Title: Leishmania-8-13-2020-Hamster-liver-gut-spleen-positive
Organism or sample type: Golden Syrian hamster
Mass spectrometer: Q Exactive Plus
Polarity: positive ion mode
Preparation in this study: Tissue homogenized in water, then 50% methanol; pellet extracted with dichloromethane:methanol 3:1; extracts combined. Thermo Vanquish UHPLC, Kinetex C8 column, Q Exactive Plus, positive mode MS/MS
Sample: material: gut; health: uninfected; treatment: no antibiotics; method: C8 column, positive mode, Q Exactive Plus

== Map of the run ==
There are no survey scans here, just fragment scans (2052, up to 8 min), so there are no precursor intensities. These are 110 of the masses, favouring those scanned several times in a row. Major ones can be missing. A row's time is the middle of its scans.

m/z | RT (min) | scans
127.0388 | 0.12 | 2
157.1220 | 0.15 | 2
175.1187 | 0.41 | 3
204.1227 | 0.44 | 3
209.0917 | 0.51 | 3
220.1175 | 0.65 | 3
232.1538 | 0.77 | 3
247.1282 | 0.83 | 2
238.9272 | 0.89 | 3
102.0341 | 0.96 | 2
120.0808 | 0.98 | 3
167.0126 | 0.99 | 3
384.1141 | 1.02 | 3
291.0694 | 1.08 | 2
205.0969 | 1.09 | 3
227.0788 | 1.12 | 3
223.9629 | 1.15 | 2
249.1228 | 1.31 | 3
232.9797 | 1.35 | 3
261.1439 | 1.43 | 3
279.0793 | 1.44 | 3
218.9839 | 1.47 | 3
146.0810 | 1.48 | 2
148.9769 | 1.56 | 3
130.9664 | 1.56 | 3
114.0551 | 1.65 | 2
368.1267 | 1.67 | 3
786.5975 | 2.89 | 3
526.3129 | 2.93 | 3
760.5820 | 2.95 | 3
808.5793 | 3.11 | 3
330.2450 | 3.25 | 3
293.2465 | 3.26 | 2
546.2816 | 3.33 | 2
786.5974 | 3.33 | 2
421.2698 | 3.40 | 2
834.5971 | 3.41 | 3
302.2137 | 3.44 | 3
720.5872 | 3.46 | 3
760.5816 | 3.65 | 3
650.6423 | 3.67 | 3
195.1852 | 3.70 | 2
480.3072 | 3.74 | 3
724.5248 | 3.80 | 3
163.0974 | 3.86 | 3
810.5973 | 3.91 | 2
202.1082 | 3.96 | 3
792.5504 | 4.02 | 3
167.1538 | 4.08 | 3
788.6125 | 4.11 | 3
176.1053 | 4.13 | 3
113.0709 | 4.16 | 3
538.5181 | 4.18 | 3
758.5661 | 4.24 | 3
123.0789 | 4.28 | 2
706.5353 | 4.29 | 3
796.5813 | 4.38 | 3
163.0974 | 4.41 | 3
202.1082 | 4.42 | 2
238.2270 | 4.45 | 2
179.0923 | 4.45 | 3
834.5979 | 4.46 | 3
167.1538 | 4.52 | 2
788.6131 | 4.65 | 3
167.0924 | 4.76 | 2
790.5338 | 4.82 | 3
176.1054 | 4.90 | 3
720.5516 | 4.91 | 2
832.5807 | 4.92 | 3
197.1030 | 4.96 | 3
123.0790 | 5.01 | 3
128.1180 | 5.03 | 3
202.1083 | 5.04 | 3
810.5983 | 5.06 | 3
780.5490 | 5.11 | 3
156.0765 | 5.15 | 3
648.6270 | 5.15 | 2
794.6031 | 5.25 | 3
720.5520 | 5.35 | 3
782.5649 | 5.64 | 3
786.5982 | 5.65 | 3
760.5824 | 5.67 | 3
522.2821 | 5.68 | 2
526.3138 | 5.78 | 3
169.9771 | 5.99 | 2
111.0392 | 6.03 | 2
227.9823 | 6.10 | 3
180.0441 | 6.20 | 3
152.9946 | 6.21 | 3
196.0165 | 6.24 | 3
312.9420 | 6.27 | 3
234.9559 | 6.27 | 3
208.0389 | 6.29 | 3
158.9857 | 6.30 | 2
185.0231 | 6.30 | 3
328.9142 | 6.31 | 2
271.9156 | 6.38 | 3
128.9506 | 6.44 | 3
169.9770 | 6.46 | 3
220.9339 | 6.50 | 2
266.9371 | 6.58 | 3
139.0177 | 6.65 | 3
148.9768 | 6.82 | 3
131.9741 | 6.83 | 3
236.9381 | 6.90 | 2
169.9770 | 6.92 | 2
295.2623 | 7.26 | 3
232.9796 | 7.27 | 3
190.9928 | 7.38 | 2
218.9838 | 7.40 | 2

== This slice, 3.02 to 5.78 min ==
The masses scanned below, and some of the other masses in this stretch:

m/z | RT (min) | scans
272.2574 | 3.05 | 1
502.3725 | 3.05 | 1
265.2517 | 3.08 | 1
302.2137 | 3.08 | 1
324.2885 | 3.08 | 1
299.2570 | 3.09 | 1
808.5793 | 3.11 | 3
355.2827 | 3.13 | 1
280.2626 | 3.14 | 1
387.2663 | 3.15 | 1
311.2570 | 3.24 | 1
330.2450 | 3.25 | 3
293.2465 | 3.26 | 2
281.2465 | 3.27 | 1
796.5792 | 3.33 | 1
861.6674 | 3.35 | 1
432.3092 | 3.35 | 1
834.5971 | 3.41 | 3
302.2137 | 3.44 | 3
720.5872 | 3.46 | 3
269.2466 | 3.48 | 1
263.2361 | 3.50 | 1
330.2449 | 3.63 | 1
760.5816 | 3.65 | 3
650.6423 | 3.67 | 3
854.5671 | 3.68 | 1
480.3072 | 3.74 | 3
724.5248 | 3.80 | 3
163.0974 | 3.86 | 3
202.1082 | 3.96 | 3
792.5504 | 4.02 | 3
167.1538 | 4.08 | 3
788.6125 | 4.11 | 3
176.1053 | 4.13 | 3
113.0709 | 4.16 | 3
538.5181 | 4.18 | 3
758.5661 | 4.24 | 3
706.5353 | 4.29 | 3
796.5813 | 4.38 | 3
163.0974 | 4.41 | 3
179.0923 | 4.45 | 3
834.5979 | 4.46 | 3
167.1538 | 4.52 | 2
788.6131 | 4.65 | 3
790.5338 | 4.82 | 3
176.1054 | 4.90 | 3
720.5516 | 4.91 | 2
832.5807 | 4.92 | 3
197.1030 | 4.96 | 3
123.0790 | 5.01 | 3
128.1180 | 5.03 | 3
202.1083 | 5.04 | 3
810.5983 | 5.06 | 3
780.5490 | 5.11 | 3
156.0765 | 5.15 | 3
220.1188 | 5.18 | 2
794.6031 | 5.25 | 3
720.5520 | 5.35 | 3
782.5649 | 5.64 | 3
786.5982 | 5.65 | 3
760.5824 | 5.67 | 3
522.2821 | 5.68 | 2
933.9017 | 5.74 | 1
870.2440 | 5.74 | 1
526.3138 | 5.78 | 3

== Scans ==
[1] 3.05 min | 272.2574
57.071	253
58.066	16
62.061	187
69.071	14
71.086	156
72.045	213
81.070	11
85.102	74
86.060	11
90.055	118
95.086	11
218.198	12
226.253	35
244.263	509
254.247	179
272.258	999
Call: Ion C16H34NO2+, likely [M+H]+ of C16H33NO2; structure open.
Peaks:
  272.258 C16H34NO2+ precursor
  254.247 C16H32NO+ (H2O lost)
  244.263 C15H34NO+ (CO lost)
  226.253 C15H32N+ (CH2O2 lost)
  90.055 C3H8NO2+ (C13H26 lost)
  85.102 C6H13+ (C10H21NO2 lost)
  72.045 C3H6NO+
  71.086 C5H11+
  62.061 C2H8NO+
  57.071 C4H9+

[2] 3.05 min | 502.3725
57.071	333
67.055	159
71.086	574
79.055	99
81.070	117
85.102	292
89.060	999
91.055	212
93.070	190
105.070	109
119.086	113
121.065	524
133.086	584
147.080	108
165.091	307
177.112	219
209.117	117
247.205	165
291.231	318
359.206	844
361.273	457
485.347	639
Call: Ion formula C27H52NO7+; adduct and structure open. Class: Benzene and substituted derivatives.
Peaks:
  485.347 C27H49O7+ (NH3 lost)
  359.206 C18H31O7+ (C9H21N lost)
  247.205 C17H27O+
  209.117 C12H17O3+
  165.091 C10H13O2+
  147.080 C10H11O+
  121.065 C8H9O+
  119.086 C9H11+
  105.070 C8H9+
  93.070 C7H9+
  91.055 C7H7+
  85.102 C6H13+
  81.070 C6H9+
  79.055 C6H7+
  71.086 C5H11+
  67.055 C5H7+
  57.071 C4H9+

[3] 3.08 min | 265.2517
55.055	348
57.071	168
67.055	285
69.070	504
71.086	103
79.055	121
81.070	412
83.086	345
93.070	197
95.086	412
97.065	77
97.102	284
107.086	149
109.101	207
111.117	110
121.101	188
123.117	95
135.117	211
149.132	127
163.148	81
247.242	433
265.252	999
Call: Ion formula C18H33O+; adduct and structure open. Class: Fatty Acyls.
Peaks:
  265.252 C18H33O+ precursor
  247.242 C18H31+ (H2O lost)
  163.148 C12H19+ (C6H14O lost)
  149.132 C11H17+ (C7H16O lost)
  135.117 C10H15+ (C8H18O lost)
  123.117 C9H15+ (C9H18O lost)
  121.101 C9H13+ (C9H20O lost)
  111.117 C8H15+ (C10H18O lost)
  109.101 C8H13+ (C10H20O lost)
  107.086 C8H11+ (C10H22O lost)
  97.102 C7H13+ (C11H20O lost)
  97.065 C6H9O+ (C12H24 lost)
  95.086 C7H11+ (C11H22O lost)
  93.070 C7H9+ (C11H24O lost)
  83.086 C6H11+ (C12H22O lost)
  81.070 C6H9+ (C12H24O lost)
  79.055 C6H7+ (C12H26O lost)
  71.086 C5H11+ (C13H22O lost)
  69.070 C5H9+ (C13H24O lost)
  67.055 C5H7+ (C13H26O lost)
  57.071 C4H9+
  55.055 C4H7+

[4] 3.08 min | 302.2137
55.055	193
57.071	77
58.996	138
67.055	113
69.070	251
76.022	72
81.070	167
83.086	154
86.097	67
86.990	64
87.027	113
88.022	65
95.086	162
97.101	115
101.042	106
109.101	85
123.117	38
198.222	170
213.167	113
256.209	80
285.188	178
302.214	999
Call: Ion C16H32NO2S+, likely [M+H]+ of C16H31NO2S; structure open.
Peaks:
  302.214 C16H32NO2S+ precursor
  285.188 C16H29O2S+ (NH3 lost)
  256.209 C15H30NS+ (CH2O2 lost)
  213.167 C13H25S+ (C3H7NO2 lost)
  198.222 C13H28N+ (C3H4O2S lost)
  123.117 C9H15+ (C7H17NO2S lost)
  109.101 C8H13+ (C8H19NO2S lost)
  101.042 C5H9S+
  97.101 C7H13+
  95.086 C7H11+
  88.022 C3H6NS+
  87.027 C4H7S+
  86.990 C3H3OS+
  86.097 C5H12N+
  83.086 C6H11+
  81.070 C6H9+
  76.022 C2H6NS+
  69.070 C5H9+
  67.055 C5H7+
  58.996 C2H3S+
  57.071 C4H9+
  55.055 C4H7+
Structure candidates for C16H31NO2S [M+H]+, most likely first:
  2-dodecyl-1,3-thiazolidine-4-carboxylic acid, CCCCCCCCCCCCC1NC(C(=O)O)CS1, p=44%
  CCCCCCCCCCC(C)C1NC(C(=O)O)CS1 (in silico), p=4%
  none of these, p=52%

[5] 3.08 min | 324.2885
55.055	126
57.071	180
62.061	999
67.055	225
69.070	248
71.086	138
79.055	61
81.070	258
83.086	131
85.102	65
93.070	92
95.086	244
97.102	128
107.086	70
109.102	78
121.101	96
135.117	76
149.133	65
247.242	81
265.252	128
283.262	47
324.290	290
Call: A weak lead: NAE 18:2, C20H37NO2, [M+H]+.
Peaks:
  324.290 C20H38NO2+ precursor
  265.252 C18H33O+ (C2H5NO lost)
  247.242 C18H31+ (C2H7NO2 lost)
  149.133 C11H17+ (C9H21NO2 lost)
  135.117 C10H15+ (C10H23NO2 lost)
  121.101 C9H13+
  109.102 C8H13+
  107.086 C8H11+
  97.102 C7H13+
  95.086 C7H11+
  93.070 C7H9+
  85.102 C6H13+
  83.086 C6H11+
  81.070 C6H9+
  79.055 C6H7+
  71.086 C5H11+
  69.070 C5H9+
  67.055 C5H7+
  62.061 C2H8NO+
  57.071 C4H9+
  55.055 C4H7+

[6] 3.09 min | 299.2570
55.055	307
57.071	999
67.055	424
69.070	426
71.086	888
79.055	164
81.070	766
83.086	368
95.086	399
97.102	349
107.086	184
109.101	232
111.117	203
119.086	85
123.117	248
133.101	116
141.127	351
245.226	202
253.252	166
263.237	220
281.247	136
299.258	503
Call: Ion C18H35O3+, likely [M+H]+ of C18H34O3; structure open. Class: Fatty Acyls.
Peaks:
  299.258 C18H35O3+ precursor
  281.247 C18H33O2+ (H2O lost)
  263.237 C18H31O+ (2 H2O lost)
  253.252 C17H33O+ (CH2O2 lost)
  245.226 C18H29+ (3 H2O lost)
  141.127 C9H17O+ (C9H18O2 lost)
  133.101 C10H13+
  123.117 C9H15+ (C9H20O3 lost)
  119.086 C9H11+
  111.117 C8H15+ (C10H20O3 lost)
  109.101 C8H13+ (C10H22O3 lost)
  107.086 C8H11+
  97.102 C7H13+
  95.086 C7H11+
  83.086 C6H11+
  81.070 C6H9+
  79.055 C6H7+
  71.086 C5H11+
  69.070 C5H9+
  67.055 C5H7+
  57.071 C4H9+
  55.055 C4H7+
Structure candidates for C18H34O3 [M+H]+, most likely first:
  9-Oxooctadecanoic acid, CCCCCCCCCC(=O)CCCCCCCC(=O)O, p=46%
  10-Oxooctadecanoic acid, CCCCCCCCC(=O)CCCCCCCCC(=O)O, p=5%
  FA 18:1+1O, CCCCCCCCC1OC1CCCCCCCC(=O)O, p=4%
  none of these, p=45%

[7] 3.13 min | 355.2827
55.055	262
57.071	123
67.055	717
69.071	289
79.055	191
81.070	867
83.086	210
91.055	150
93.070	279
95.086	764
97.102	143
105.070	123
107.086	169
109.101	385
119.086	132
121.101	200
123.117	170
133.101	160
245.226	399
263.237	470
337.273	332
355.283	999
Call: Level 3: C21H38O4 | [M+H]+ | MG 18:2 or isomer. The chain is known only by its carbons and double bonds.
Peaks:
  355.283 C21H39O4+ precursor
  337.273 C21H37O3+ (H2O lost)
  263.237 C18H31O+ (C3H8O3 lost)
  245.226 C18H29+
  133.101 C10H13+
  123.117 C9H15+
  121.101 C9H13+
  119.086 C9H11+
  109.101 C8H13+
  107.086 C8H11+
  105.070 C8H9+
  97.102 C7H13+
  95.086 C7H11+
  93.070 C7H9+
  91.055 C7H7+
  83.086 C6H11+
  81.070 C6H9+
  79.055 C6H7+

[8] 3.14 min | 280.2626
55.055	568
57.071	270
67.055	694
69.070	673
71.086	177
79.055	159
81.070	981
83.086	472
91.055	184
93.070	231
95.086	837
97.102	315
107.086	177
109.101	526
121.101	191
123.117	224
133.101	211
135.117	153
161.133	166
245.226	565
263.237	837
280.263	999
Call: Ion formula C18H34NO+; adduct and structure open. Class: Fatty Acyls.
Peaks:
  280.263 C18H34NO+ precursor
  263.237 C18H31O+ (NH3 lost)
  245.226 C18H29+ (H2O + NH3 lost)
  135.117 C10H15+ (C8H19NO lost)
  133.101 C10H13+
  123.117 C9H15+ (C9H19NO lost)
  121.101 C9H13+ (C9H21NO lost)
  109.101 C8H13+ (C10H21NO lost)
  107.086 C8H11+ (C10H23NO lost)
  97.102 C7H13+ (C11H21NO lost)
  95.086 C7H11+ (C11H23NO lost)
  93.070 C7H9+ (C11H25NO lost)
  91.055 C7H7+
  83.086 C6H11+ (C12H23NO lost)
  81.070 C6H9+ (C12H25NO lost)
  79.055 C6H7+
  71.086 C5H11+
  69.070 C5H9+
  67.055 C5H7+
  57.071 C4H9+
  55.055 C4H7+

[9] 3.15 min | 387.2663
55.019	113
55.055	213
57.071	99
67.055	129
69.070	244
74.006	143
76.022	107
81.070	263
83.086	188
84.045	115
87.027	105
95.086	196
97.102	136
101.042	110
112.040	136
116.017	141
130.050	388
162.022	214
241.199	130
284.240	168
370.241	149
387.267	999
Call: C20H39N2O3S+ fits the precursor's mass; [M+H]+ of C20H38N2O3S. Structure not assigned.
Peaks:
  387.267 C20H39N2O3S+ precursor
  370.241 C20H36NO3S+ (NH3 lost)
  284.240 C20H30N+
  241.199 C15H29S+ (C5H10N2O3 lost)
  130.050 C5H8NO3+
  116.017 C4H6NOS+
  112.040 C5H6NO2+
  101.042 C5H9S+
  97.102 C7H13+
  95.086 C7H11+
  87.027 C4H7S+
  84.045 C4H6NO+
  83.086 C6H11+
  81.070 C6H9+
  76.022 C2H6NS+
  74.006 C2H4NS+
  69.070 C5H9+
  67.055 C5H7+
  57.071 C4H9+
  55.055 C4H7+
  55.019 C3H3O+

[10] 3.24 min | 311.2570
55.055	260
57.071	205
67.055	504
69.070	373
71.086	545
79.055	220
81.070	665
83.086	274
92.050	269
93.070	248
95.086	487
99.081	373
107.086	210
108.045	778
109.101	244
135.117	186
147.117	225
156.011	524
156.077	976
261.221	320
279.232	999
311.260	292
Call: Ion formula C19H35O3+; adduct and structure open.
Peaks:
  311.260 C19H35O3+ precursor
  279.232 C18H31O2+ (CH4O lost)
  261.221 C18H29O+
  147.117 C11H15+
  135.117 C10H15+ (C9H20O3 lost)
  109.101 C8H13+
  107.086 C8H11+
  99.081 C6H11O+
  95.086 C7H11+
  93.070 C7H9+
  83.086 C6H11+
  81.070 C6H9+
  79.055 C6H7+
  71.086 C5H11+
  69.070 C5H9+
  67.055 C5H7+
  57.071 C4H9+
  55.055 C4H7+

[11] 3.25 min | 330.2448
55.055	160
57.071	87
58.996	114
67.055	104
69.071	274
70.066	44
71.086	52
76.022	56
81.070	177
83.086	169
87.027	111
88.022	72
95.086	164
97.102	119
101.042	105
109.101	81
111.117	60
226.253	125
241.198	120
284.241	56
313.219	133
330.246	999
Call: Ion C18H36NO2S+, likely [M+H]+ of C18H35NO2S; structure open. Class: Carboxylic acids and derivatives.
Peaks:
  330.246 C18H36NO2S+ precursor
  313.219 C18H33O2S+ (NH3 lost)
  284.241 C17H34NS+ (CH2O2 lost)
  241.198 C15H29S+ (C3H7NO2 lost)
  226.253 C15H32N+ (C3H4O2S lost)
  111.117 C8H15+
  109.101 C8H13+
  101.042 C5H9S+
  97.102 C7H13+
  95.086 C7H11+
  88.022 C3H6NS+
  87.027 C4H7S+
  83.086 C6H11+
  81.070 C6H9+
  76.022 C2H6NS+
  71.086 C5H11+
  70.066 C4H8N+
  69.071 C5H9+
  67.055 C5H7+
  58.996 C2H3S+
  57.071 C4H9+
  55.055 C4H7+
Structure candidates for C18H35NO2S [M+H]+, most likely first:
  CCCCCCCCCCCCCCC1NC(C(=O)O)CS1 (in silico), p=21%
  none of these, p=79%

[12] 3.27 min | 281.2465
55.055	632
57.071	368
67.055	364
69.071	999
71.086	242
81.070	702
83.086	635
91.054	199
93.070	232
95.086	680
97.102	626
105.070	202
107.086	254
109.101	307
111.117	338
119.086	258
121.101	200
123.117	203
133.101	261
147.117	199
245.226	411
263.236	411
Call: Ion formula C18H33O2+; adduct and structure open. Class: Fatty Acyls.
Peaks:
  263.236 C18H31O+ (H2O lost)
  245.226 C18H29+ (2 H2O lost)
  147.117 C11H15+
  133.101 C10H13+
  123.117 C9H15+ (C9H18O2 lost)
  121.101 C9H13+ (C9H20O2 lost)
  119.086 C9H11+
  111.117 C8H15+ (C10H18O2 lost)
  109.101 C8H13+ (C10H20O2 lost)
  107.086 C8H11+ (C10H22O2 lost)
  105.070 C8H9+
  97.102 C7H13+ (C11H20O2 lost)
  95.086 C7H11+ (C11H22O2 lost)
  93.070 C7H9+ (C11H24O2 lost)
  91.054 C7H7+
  83.086 C6H11+ (C12H22O2 lost)
  81.070 C6H9+
  71.086 C5H11+
  69.071 C5H9+
  67.055 C5H7+
  57.071 C4H9+
  55.055 C4H7+

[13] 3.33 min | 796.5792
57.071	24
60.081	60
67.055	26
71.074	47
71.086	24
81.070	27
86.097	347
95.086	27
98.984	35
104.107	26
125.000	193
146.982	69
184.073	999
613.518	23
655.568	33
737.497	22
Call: Ion formula probably C45H83NO8P+.
Peaks:
  184.073 C5H15NO4P+
  125.000 C2H6O4P+
  86.097 C5H12N+
  60.081 C3H10N+

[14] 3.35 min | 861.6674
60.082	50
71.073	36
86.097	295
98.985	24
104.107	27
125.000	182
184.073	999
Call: Low-mass fragments fit 86.097 C5H12N+, 60.082 C3H10N+.

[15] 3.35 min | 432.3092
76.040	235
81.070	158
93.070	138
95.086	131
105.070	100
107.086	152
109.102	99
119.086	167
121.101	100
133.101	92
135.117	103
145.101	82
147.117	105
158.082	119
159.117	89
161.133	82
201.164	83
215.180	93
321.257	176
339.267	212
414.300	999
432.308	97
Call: [M+H-H2O]+, C26H43NO5, CC(CCC(=O)NCC(=O)O)C1CCC2C3C(O)CC4CC(O)CCC4(C)C3CCC12C, Glycoursodeoxycholic acid [level 2].
Peaks:
  432.308 C26H42NO4+ precursor
  414.300 C26H40NO3+ (H2O lost)
  215.180 C16H23+
  201.164 C15H21+
  161.133 C12H17+
  159.117 C12H15+
  158.082 C7H12NO3+
  147.117 C11H15+
  145.101 C11H13+
  135.117 C10H15+
  133.101 C10H13+
  121.101 C9H13+
  119.086 C9H11+
  109.102 C8H13+
  107.086 C8H11+
  105.070 C8H9+
  95.086 C7H11+
  93.070 C7H9+
  81.070 C6H9+
  76.040 C2H6NO2+

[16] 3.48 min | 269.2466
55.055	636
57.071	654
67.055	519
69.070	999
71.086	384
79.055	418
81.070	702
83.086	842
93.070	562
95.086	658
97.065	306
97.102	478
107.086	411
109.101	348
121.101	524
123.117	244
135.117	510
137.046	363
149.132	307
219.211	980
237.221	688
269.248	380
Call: Ion formula C17H33O2+; adduct and structure open. Class: Fatty Acyls.
Peaks:
  269.248 C17H33O2+ precursor
  237.221 C16H29O+ (CH4O lost)
  219.211 C16H27+
  135.117 C10H15+
  123.117 C9H15+ (C8H18O2 lost)
  121.101 C9H13+
  109.101 C8H13+ (C9H20O2 lost)
  107.086 C8H11+
  97.102 C7H13+ (C10H20O2 lost)
  97.065 C6H9O+ (C11H24O lost)
  95.086 C7H11+ (C10H22O2 lost)
  93.070 C7H9+
  83.086 C6H11+ (C11H22O2 lost)
  81.070 C6H9+ (C11H24O2 lost)
  79.055 C6H7+
  71.086 C5H11+ (C12H22O2 lost)
  69.070 C5H9+
  67.055 C5H7+
  57.071 C4H9+
  55.055 C4H7+
Structure candidates for C17H34O3 [M+H-H2O]+, most likely first:
  methyl 7-hydroxyhexadecanoate, CCCCCCCCCC(O)CCCCCC(=O)OC, p=7%
  methyl 10-hydroxyhexadecanoate, CCCCCCC(O)CCCCCCCCC(=O)OC, p=7%
  methyl 8-hydroxyhexadecanoate, CCCCCCCCC(O)CCCCCCC(=O)OC, p=6%
  methyl 6-hydroxyhexadecanoate, CCCCCCCCCCC(O)CCCCC(=O)OC, p=5%
  methyl 9-hydroxyhexadecanoate, CCCCCCCC(O)CCCCCCCC(=O)OC, p=3%
  none of these, p=72%

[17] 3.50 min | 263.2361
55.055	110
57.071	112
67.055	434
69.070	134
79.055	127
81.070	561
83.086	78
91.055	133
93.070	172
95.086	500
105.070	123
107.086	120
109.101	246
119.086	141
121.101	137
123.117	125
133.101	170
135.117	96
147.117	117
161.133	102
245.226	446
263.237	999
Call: Ion formula C18H31O+; adduct and structure open. Class: Fatty Acyls.
Peaks:
  263.237 C18H31O+ precursor
  245.226 C18H29+ (H2O lost)
  161.133 C12H17+ (C6H14O lost)
  147.117 C11H15+ (C7H16O lost)
  135.117 C10H15+ (C8H16O lost)
  133.101 C10H13+ (C8H18O lost)
  123.117 C9H15+ (C9H16O lost)
  121.101 C9H13+ (C9H18O lost)
  119.086 C9H11+ (C9H20O lost)
  109.101 C8H13+ (C10H18O lost)
  107.086 C8H11+ (C10H20O lost)
  105.070 C8H9+ (C10H22O lost)
  95.086 C7H11+ (C11H20O lost)
  93.070 C7H9+ (C11H22O lost)
  91.055 C7H7+ (C11H24O lost)
  83.086 C6H11+ (C12H20O lost)
  81.070 C6H9+ (C12H22O lost)
  79.055 C6H7+ (C12H24O lost)
  69.070 C5H9+ (C13H22O lost)
  67.055 C5H7+ (C13H24O lost)
  57.071 C4H9+
  55.055 C4H7+

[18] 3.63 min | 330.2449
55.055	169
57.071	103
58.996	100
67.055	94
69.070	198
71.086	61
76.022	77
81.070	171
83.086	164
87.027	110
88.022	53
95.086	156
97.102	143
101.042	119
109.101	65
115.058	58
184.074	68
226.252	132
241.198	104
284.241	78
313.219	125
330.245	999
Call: Ranked ion formulas (unconfirmed): C18H36NO2S+ 0.59. Top candidate: [M+H]+ of C18H35NO2S. Under C18H36NO2S+: assigned product ions: 313.219 C18H33O2S+, 284.241 C17H34NS+, 241.198 C15H29S+, 115.058 C6H11S+, 109.101 C8H13+, 101.042 C5H9S+, 97.102 C7H13+, 95.086 C7H11+, 88.022 C3H6NS+, 87.027 C4H7S+, 83.086 C6H11+, 81.070 C6H9+, 76.022 C2H6NS+, 71.086 C5H11+, 69.070 C5H9+, 67.055 C5H7+, 58.996 C2H3S+, 57.071 C4H9+, 55.055 C4H7+. Neutral losses: NH3 to 313.219, CH2O2 to 284.241.

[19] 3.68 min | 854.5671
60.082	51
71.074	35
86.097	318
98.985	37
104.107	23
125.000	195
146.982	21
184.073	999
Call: [M+H]+ of PC 42:10, C50H80NO8P.
Peaks:
  184.073 C5H15NO4P+
  125.000 C2H6O4P+
  86.097 C5H12N+
  60.082 C3H10N+

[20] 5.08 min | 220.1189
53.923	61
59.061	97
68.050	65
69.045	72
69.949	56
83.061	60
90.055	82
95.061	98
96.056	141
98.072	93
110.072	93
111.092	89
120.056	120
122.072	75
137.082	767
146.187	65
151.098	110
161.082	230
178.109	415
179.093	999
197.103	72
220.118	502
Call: Ranked ion formulas (unconfirmed): C10H14N5O+ 0.88. Under C10H14N5O+: assigned ions: 179.093 C8H11N4O+, 178.109 C8H12N5+, 161.082 C8H9N4+, 151.098 C7H11N4+, 137.082 C6H9N4+, 122.072 C6H8N3+, 120.056 C6H6N3+, 111.092 C6H11N2+, 110.072 C5H8N3+, 98.072 C4H8N3+, 96.056 C4H6N3+, 95.061 C5H7N2+, 83.061 C4H7N2+, 69.045 C3H5N2+, 68.050 C4H6N+, 59.061 C2H7N2+. Neutral losses: C2H2O to 178.109.

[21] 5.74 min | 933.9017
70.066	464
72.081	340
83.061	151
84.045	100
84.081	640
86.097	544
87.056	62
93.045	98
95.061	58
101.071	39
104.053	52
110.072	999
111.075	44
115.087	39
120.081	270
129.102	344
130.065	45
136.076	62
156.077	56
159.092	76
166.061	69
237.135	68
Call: Low-mass fragments fit 159.092 C10H11N2+, 156.077 C6H10N3O2+, 120.081 C8H10N+, 110.072 C5H8N3+, 95.061 C5H7N2+, 93.045 C5H5N2+, 87.056 C3H7N2O+, 86.097 C5H12N+, 84.081 C5H10N+, 84.045 C4H6NO+, 83.061 C4H7N2+, 72.081 C4H10N+, 70.066 C4H8N+.

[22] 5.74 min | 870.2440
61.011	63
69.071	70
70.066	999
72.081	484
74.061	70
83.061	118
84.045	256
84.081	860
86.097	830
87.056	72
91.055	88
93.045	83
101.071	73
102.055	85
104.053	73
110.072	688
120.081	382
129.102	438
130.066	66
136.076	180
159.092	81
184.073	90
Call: Low-mass fragments fit 159.092 C10H11N2+, 130.066 C9H8N+, 120.081 C8H10N+, 110.072 C5H8N3+, 102.055 C4H8NO2+, 101.071 C4H9N2O+, 93.045 C5H5N2+, 91.055 C7H7+, 87.056 C3H7N2O+, 86.097 C5H12N+, 84.081 C5H10N+, 84.045 C4H6NO+, 83.061 C4H7N2+, 74.061 C3H8NO+, 72.081 C4H10N+, 70.066 C4H8N+, 69.071 C5H9+.

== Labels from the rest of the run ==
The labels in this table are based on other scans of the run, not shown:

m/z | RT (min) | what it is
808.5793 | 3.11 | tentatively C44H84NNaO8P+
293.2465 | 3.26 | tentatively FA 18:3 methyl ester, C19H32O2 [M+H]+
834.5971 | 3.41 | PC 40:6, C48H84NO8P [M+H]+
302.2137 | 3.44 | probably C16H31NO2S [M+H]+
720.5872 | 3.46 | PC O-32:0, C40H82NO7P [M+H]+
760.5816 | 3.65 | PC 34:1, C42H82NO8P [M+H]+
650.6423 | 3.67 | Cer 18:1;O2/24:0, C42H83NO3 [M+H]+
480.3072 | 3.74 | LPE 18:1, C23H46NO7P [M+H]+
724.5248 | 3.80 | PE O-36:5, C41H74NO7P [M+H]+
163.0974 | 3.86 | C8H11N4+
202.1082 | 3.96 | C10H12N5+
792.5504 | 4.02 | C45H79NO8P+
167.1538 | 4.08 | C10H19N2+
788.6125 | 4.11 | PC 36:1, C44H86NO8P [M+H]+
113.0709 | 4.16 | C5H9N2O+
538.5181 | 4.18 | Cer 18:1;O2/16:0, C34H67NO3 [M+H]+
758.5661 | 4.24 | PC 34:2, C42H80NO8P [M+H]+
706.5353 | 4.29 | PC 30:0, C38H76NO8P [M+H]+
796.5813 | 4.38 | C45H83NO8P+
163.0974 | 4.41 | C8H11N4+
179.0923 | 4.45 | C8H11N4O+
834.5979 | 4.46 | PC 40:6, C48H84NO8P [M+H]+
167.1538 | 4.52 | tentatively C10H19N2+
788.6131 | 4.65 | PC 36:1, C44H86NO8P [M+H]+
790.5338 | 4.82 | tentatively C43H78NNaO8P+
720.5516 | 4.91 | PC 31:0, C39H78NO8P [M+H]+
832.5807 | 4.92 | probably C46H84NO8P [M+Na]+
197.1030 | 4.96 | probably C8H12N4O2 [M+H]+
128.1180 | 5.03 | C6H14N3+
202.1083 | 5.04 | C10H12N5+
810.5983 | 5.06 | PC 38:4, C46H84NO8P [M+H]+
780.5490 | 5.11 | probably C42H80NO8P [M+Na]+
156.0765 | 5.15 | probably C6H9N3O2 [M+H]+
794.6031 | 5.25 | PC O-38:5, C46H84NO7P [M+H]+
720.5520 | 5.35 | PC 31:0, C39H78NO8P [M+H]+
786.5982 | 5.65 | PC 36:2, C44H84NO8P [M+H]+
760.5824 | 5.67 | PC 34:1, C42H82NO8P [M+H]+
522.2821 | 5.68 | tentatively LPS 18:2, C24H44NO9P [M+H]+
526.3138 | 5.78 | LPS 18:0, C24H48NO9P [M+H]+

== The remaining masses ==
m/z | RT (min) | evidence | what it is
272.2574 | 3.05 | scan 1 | probably C16H33NO2 [M+H]+
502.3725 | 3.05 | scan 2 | C27H52NO7+, in a PEG-type series, so probably a contaminant
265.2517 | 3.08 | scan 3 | C18H33O+
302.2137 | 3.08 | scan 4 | probably C16H31NO2S [M+H]+
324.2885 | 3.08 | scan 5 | tentatively NAE 18:2, C20H37NO2 [M+H]+
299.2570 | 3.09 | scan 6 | probably C18H34O3 [M+H]+
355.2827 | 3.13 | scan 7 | tentatively MG 18:2 or an isomer, C21H38O4 [M+H]+
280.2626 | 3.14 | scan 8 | C18H34NO+
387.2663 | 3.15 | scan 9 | probably C20H38N2O3S [M+H]+
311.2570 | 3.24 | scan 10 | C19H35O3+
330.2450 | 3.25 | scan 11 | probably C18H35NO2S [M+H]+
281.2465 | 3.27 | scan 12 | C18H33O2+
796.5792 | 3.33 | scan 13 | tentatively C45H83NO8P+
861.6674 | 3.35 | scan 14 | unassigned
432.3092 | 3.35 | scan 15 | putatively Glycoursodeoxycholic acid, C26H43NO5 [M+H-H2O]+
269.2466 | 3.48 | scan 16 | C17H33O2+
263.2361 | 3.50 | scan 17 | C18H31O+
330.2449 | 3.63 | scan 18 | unassigned
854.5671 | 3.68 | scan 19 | PC 42:10, C50H80NO8P [M+H]+
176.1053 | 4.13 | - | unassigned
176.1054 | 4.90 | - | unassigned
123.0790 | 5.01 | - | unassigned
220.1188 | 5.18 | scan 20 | unassigned
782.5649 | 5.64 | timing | probably [M+Na]+ of the molecule that gives 760.5824 (PC 34:1)
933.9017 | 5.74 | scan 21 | unassigned
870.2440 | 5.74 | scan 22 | unassigned

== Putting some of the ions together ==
- At 5.67 min, 2 masses probably come from one molecule, PC 34:1 (C42H82NO8P): 760.5824 [M+H]+ and 782.5649 [M+Na]+.